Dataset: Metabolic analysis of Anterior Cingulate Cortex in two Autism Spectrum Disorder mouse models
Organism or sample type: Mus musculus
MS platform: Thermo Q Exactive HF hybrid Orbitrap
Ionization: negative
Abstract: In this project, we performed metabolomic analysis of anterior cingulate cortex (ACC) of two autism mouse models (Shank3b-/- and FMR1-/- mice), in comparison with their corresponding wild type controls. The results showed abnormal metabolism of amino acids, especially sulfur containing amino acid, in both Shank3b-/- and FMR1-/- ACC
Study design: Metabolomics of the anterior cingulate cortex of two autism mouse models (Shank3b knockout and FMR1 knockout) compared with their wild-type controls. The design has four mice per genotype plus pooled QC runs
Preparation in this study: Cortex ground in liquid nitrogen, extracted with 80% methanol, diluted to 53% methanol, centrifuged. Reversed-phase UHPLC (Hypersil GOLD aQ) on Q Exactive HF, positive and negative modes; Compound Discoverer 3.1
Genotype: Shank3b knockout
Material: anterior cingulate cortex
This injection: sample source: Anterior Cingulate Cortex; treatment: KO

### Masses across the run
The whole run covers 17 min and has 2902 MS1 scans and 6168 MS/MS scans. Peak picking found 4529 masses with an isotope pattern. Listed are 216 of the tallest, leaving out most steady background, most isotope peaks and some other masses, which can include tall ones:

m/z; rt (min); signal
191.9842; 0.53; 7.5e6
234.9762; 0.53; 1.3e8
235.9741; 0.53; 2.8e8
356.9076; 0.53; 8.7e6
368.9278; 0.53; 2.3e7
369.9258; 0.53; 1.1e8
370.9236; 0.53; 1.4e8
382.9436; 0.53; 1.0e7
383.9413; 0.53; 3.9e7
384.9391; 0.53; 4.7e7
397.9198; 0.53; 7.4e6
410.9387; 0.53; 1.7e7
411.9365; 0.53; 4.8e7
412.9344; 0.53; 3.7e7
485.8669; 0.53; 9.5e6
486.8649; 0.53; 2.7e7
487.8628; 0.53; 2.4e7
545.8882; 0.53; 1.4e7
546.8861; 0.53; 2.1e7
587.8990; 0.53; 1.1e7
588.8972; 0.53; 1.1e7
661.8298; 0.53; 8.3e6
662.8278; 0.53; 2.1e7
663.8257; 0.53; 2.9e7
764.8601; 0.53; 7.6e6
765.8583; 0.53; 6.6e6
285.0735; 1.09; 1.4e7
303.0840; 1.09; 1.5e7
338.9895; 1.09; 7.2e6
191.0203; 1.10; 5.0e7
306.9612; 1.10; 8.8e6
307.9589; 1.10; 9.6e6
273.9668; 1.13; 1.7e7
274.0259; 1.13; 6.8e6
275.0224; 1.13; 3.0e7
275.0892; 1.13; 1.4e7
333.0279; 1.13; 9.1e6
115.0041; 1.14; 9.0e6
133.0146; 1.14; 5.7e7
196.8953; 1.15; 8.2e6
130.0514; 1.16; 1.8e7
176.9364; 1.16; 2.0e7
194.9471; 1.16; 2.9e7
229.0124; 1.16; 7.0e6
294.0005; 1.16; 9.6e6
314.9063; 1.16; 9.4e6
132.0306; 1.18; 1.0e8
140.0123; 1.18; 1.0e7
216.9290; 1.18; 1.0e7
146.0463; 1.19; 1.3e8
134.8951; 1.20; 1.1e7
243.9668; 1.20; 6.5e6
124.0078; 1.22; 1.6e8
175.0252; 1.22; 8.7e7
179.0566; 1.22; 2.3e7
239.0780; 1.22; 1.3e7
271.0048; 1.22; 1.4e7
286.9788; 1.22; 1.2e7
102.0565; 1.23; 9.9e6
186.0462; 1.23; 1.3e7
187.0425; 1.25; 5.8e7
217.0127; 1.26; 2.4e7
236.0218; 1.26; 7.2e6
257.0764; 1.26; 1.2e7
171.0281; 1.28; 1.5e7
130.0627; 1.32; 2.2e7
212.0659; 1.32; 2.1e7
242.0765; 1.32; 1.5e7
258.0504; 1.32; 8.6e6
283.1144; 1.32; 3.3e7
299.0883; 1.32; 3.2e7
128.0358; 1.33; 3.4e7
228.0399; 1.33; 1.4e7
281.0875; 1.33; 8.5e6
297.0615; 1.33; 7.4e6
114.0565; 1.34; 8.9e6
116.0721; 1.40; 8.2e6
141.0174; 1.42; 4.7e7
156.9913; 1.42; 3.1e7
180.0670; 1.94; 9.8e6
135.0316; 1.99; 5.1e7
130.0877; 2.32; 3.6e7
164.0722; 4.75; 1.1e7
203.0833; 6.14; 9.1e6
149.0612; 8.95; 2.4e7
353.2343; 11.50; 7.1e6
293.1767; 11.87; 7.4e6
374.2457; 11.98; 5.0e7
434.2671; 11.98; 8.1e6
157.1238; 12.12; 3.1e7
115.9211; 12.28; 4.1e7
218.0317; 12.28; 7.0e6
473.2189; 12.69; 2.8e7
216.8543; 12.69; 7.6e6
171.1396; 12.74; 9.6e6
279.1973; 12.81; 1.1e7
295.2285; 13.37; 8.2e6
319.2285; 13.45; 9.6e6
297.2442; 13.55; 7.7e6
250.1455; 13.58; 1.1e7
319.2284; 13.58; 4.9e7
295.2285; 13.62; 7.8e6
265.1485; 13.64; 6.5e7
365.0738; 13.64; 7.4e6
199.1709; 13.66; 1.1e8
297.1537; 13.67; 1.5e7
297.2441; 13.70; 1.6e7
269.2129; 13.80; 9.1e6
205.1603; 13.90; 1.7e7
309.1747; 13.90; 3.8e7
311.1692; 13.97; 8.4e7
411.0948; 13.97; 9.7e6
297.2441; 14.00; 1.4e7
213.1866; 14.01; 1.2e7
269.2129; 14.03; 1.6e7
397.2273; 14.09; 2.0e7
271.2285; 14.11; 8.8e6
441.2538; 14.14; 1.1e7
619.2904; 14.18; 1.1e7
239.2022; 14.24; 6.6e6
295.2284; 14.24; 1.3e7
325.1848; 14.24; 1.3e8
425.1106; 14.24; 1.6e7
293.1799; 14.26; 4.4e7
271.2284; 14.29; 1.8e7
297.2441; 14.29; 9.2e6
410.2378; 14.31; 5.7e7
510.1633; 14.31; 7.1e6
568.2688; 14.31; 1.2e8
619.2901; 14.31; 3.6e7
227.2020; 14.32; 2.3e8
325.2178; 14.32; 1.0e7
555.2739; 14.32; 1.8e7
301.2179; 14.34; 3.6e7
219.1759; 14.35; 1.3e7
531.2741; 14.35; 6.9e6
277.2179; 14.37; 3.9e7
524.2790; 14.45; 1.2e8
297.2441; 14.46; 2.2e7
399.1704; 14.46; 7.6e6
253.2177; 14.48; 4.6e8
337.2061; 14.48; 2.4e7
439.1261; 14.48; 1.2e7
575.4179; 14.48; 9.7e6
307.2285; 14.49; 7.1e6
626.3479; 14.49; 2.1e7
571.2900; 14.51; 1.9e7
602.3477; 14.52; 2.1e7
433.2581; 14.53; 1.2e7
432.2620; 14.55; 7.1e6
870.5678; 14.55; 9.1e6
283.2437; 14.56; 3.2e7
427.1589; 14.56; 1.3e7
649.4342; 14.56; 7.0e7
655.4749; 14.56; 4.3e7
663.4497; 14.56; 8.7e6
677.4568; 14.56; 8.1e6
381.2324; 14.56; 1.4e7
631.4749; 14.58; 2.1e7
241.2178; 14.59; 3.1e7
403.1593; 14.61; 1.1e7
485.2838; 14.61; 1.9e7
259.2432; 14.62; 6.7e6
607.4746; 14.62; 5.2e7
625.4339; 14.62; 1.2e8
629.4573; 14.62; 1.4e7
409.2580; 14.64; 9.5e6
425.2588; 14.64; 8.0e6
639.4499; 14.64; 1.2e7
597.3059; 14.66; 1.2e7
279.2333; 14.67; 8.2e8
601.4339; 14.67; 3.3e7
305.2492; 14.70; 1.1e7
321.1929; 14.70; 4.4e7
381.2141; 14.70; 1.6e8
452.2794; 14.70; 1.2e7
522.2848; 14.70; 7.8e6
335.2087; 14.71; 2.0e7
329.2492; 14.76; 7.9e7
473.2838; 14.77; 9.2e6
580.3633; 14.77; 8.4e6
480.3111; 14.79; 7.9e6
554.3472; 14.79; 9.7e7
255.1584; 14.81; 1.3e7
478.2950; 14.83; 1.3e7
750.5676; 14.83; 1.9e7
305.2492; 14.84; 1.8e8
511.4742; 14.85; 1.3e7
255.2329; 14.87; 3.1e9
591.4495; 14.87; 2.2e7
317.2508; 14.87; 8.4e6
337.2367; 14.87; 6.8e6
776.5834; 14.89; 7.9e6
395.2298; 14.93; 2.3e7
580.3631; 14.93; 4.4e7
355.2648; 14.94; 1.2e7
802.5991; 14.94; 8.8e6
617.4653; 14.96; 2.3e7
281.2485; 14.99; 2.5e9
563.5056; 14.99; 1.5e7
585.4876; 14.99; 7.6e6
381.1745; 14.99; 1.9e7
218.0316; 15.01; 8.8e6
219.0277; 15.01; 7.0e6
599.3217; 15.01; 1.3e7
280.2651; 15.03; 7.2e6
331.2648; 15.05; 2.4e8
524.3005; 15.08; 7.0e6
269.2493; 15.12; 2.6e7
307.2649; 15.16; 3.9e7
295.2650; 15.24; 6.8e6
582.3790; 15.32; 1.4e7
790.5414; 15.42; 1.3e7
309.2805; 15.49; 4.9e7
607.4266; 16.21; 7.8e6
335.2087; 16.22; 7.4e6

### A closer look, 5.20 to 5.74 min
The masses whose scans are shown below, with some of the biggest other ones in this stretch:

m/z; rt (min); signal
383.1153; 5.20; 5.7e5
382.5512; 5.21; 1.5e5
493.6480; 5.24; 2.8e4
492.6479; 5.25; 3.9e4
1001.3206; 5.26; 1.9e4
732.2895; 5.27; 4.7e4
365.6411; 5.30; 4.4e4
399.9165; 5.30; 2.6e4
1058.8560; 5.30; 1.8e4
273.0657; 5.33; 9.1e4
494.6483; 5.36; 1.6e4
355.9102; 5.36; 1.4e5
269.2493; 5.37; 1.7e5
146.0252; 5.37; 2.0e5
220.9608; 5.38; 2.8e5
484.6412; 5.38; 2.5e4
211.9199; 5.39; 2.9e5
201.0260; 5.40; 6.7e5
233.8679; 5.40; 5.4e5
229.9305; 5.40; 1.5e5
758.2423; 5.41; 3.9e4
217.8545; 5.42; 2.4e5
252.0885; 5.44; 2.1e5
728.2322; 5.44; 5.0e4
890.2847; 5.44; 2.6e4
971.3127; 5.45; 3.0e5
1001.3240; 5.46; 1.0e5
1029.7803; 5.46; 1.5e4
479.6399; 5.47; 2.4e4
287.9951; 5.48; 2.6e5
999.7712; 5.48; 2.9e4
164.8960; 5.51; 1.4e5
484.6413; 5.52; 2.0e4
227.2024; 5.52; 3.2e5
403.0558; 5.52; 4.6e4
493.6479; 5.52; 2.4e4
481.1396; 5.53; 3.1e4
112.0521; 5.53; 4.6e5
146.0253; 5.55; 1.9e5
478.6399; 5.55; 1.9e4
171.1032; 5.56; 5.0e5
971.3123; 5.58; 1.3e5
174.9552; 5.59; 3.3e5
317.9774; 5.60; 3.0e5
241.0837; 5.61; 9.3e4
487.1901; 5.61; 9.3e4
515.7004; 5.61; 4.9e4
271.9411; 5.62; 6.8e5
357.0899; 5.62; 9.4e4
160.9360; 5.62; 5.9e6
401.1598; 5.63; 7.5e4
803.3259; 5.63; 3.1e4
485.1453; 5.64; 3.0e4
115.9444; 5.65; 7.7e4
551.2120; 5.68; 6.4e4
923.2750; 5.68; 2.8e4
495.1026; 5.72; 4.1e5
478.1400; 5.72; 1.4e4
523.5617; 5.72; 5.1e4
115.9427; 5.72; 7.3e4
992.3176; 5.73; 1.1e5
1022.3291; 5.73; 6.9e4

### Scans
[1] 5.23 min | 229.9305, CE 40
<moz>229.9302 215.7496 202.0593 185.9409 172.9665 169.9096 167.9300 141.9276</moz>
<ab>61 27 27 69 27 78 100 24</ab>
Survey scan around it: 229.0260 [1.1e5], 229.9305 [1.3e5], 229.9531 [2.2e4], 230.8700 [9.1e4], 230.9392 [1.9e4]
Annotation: Likely inorganic or metal-containing ion. A better scan would help confirm this. (p = 0.78)

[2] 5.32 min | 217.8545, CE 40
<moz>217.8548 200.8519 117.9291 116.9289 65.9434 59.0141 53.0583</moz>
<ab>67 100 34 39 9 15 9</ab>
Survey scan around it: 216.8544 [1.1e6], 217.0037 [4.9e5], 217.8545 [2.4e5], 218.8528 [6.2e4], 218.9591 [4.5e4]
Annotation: Likely inorganic or metal-containing ion. (p = 0.80)

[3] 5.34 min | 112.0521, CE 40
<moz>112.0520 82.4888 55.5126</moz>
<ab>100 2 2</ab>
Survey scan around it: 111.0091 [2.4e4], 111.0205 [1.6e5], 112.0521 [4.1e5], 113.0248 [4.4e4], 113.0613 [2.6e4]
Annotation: Ion formula probably C4H6N3O-. A better scan would help confirm this.

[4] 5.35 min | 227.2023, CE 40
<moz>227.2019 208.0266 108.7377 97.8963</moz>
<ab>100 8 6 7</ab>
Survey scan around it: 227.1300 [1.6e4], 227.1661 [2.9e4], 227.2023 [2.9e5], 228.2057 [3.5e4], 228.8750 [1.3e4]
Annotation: Ion formula C14H27O2-; adduct and structure open. A better scan would help confirm this.

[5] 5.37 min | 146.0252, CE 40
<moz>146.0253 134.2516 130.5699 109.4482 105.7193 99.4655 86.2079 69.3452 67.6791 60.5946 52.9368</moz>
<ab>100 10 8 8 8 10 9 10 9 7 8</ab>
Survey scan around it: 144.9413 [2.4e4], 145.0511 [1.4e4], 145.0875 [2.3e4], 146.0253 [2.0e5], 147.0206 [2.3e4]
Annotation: Ion formula probably C8H4NO2-. A better scan would help confirm this.

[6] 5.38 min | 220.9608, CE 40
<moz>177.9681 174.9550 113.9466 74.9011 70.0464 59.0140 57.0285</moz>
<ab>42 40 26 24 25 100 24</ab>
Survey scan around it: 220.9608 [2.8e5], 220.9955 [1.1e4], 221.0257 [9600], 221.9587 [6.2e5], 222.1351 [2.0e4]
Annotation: Likely inorganic or metal-containing ion. A better scan would help confirm this. (p = 0.78)

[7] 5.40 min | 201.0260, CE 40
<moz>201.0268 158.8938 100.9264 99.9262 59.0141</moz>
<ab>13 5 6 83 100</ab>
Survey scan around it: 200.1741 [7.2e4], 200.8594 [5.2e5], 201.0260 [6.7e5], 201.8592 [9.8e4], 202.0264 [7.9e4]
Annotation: Likely inorganic or metal-containing ion. A better scan would help confirm this. (p = 0.78)

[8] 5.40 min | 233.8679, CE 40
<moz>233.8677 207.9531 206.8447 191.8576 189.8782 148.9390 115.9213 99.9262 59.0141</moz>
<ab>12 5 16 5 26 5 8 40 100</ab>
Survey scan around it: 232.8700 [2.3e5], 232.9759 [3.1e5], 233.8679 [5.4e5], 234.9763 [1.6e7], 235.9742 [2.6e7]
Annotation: Likely inorganic or metal-containing ion. (p = 0.80)

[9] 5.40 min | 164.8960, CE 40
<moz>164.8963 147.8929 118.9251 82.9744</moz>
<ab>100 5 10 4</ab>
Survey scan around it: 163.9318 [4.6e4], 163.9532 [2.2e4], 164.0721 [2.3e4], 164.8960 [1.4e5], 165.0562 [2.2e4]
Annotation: Likely inorganic or metal-containing ion. A better scan would help confirm this. (p = 0.78)

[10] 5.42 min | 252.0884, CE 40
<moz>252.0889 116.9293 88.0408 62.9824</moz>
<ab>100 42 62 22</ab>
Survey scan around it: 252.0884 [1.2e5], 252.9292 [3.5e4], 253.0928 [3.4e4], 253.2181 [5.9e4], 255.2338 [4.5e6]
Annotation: Ion formula probably C12H14NO5-.

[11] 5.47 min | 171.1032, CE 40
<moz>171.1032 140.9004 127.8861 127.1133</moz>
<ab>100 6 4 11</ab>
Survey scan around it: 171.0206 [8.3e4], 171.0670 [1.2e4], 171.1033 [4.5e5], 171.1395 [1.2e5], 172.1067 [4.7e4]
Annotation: Ion formula C9H15O3-; adduct and structure open. (p = 0.97).
Fragment ions:
- m/z 171.1032 precursor
- m/z 127.1133 C8H15O- (loss of CO2)

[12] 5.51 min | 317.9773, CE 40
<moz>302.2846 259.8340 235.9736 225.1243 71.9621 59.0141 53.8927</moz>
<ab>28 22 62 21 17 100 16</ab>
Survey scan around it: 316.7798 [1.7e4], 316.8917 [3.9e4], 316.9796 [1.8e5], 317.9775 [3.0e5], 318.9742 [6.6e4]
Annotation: Probably not a sample metabolite as such: salt cluster ion, C6H11NO8PNaK-. A better scan would help confirm this. (p = 0.93)

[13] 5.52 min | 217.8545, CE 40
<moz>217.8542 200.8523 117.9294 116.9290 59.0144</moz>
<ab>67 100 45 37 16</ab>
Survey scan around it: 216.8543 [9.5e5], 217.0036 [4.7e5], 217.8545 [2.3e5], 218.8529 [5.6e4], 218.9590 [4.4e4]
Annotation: Likely inorganic or metal-containing ion. (p = 0.80)

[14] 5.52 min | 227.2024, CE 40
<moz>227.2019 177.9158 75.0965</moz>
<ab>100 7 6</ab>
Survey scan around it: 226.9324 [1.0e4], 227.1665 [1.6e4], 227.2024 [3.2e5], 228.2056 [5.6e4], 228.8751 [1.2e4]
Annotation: Ion formula C14H27O2-; adduct and structure open. A better scan would help confirm this.

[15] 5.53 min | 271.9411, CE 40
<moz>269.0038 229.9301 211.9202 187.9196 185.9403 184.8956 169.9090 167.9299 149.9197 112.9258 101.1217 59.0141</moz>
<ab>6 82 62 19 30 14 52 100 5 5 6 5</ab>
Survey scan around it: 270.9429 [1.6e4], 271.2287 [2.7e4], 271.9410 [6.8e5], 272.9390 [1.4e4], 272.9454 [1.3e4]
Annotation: Likely inorganic or metal-containing ion. (p = 0.80)

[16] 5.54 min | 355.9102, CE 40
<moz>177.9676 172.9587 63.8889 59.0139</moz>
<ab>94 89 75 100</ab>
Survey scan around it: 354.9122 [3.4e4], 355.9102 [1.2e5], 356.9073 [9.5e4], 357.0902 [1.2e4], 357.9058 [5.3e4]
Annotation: Likely inorganic or metal-containing ion. (p = 0.65)

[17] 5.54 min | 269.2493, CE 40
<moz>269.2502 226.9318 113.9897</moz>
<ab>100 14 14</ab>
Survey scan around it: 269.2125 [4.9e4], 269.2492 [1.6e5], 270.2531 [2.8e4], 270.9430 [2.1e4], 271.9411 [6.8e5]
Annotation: Ion formula C17H33O2-; adduct and structure open. A better scan would help confirm this.

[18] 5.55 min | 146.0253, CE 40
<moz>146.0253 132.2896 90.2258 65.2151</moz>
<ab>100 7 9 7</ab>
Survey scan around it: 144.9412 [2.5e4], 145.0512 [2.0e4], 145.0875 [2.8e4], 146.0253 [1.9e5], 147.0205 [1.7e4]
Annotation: Ion formula C8H4NO2-; adduct and structure open. A better scan would help confirm this.

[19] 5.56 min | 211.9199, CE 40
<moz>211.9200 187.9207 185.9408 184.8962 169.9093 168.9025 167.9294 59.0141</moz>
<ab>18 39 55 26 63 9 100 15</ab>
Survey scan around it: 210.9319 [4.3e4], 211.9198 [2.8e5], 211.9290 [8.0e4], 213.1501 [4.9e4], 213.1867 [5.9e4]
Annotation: Likely inorganic or metal-containing ion. (p = 0.80)

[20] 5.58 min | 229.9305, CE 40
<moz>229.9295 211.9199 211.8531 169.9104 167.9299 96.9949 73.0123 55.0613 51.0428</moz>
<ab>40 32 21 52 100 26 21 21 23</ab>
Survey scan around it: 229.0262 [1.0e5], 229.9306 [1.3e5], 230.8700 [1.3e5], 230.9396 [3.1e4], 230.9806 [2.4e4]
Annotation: Likely inorganic or metal-containing ion. A better scan would help confirm this. (p = 0.78)

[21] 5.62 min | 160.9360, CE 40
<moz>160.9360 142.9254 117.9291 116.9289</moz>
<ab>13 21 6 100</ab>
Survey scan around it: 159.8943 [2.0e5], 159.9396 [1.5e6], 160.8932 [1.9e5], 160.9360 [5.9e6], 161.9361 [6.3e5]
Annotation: Likely inorganic or metal-containing ion. (p = 0.80)

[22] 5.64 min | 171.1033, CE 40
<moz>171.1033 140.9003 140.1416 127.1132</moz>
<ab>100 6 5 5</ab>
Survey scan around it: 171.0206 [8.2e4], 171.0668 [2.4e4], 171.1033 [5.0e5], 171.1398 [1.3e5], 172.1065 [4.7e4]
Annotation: Ion formula C9H15O3-; adduct and structure open.

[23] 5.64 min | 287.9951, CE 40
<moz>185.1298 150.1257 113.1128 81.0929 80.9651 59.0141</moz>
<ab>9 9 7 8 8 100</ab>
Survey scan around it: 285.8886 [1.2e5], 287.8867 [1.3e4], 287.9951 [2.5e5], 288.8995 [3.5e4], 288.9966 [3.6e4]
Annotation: No formula scored well. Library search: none.

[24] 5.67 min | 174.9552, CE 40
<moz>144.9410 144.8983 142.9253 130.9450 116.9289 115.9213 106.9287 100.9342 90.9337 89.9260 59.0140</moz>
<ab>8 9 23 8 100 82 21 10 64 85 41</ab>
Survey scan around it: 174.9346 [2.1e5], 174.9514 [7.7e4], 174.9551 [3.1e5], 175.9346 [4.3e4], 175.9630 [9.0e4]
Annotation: Likely inorganic or metal-containing ion. (p = 0.80) The spectrum may be mixed.

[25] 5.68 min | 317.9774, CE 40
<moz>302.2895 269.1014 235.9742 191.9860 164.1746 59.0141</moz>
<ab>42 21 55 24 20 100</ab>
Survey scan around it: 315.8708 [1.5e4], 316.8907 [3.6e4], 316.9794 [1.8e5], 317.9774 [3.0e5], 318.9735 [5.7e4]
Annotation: Probably not a sample metabolite as such: salt cluster ion, C6H11NO8PNaK-. A better scan would help confirm this. (p = 0.83)

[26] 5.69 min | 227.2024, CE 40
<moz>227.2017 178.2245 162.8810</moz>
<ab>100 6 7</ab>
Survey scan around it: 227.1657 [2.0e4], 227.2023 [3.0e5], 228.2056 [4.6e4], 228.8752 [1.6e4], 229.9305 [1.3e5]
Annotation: Ion formula probably C14H27O2-. A better scan would help confirm this.

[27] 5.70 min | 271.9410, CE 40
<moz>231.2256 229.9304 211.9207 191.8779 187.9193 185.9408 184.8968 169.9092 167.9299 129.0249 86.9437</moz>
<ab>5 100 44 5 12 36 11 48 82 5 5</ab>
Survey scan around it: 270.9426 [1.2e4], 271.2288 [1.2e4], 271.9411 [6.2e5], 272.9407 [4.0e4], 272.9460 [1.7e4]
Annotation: Likely inorganic or metal-containing ion. (p = 0.80)

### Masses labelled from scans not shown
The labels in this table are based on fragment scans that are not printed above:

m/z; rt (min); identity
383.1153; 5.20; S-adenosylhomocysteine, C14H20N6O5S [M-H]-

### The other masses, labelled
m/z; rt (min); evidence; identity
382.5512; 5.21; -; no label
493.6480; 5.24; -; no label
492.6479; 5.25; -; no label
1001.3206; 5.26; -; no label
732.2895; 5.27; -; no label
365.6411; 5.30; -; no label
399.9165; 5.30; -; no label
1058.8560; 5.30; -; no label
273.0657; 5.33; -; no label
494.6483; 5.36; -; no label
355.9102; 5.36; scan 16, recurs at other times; probably an inorganic or metal-containing ion (perhaps background, or a peak's tail)
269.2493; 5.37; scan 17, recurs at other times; probably C17H33O2- (perhaps background, or a peak's tail)
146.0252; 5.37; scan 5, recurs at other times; tentatively C8H4NO2- (perhaps background, or a peak's tail)
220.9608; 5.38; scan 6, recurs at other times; probably an inorganic or metal-containing ion (perhaps background, or a peak's tail)
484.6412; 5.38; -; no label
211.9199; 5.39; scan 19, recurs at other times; probably an inorganic or metal-containing ion (perhaps background, or a peak's tail)
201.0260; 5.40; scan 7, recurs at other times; probably an inorganic or metal-containing ion (perhaps background, or a peak's tail)
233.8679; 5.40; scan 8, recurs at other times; probably an inorganic or metal-containing ion (perhaps background, or a peak's tail)
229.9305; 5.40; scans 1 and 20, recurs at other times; probably an inorganic or metal-containing ion (perhaps background, or a peak's tail)
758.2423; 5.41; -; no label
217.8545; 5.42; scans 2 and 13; probably an inorganic or metal-containing ion
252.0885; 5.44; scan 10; tentatively C12H14NO5-
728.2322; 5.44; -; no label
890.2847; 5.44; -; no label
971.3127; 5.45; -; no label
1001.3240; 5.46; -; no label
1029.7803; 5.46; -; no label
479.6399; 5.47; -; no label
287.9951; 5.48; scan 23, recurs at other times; no label (perhaps background, or a peak's tail)
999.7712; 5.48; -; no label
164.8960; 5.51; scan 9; probably an inorganic or metal-containing ion
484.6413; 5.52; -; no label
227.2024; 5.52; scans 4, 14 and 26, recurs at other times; probably C14H27O2- (perhaps background, or a peak's tail)
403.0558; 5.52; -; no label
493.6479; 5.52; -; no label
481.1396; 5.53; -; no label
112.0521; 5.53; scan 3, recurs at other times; tentatively C4H6N3O- (perhaps background, or a peak's tail)
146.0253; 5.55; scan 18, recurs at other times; probably C8H4NO2- (perhaps background, or a peak's tail)
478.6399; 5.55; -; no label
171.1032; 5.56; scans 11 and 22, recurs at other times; C9H15O3- (perhaps background, or a peak's tail)
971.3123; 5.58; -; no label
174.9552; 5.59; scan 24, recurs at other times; probably an inorganic or metal-containing ion (perhaps background, or a peak's tail)
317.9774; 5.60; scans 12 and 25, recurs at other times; probably a salt cluster ion (perhaps background, or a peak's tail)
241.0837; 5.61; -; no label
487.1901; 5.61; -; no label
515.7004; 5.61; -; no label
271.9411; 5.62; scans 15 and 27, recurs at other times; probably an inorganic or metal-containing ion (perhaps background, or a peak's tail)
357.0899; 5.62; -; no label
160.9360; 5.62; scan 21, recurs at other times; probably an inorganic or metal-containing ion (perhaps background, or a peak's tail)
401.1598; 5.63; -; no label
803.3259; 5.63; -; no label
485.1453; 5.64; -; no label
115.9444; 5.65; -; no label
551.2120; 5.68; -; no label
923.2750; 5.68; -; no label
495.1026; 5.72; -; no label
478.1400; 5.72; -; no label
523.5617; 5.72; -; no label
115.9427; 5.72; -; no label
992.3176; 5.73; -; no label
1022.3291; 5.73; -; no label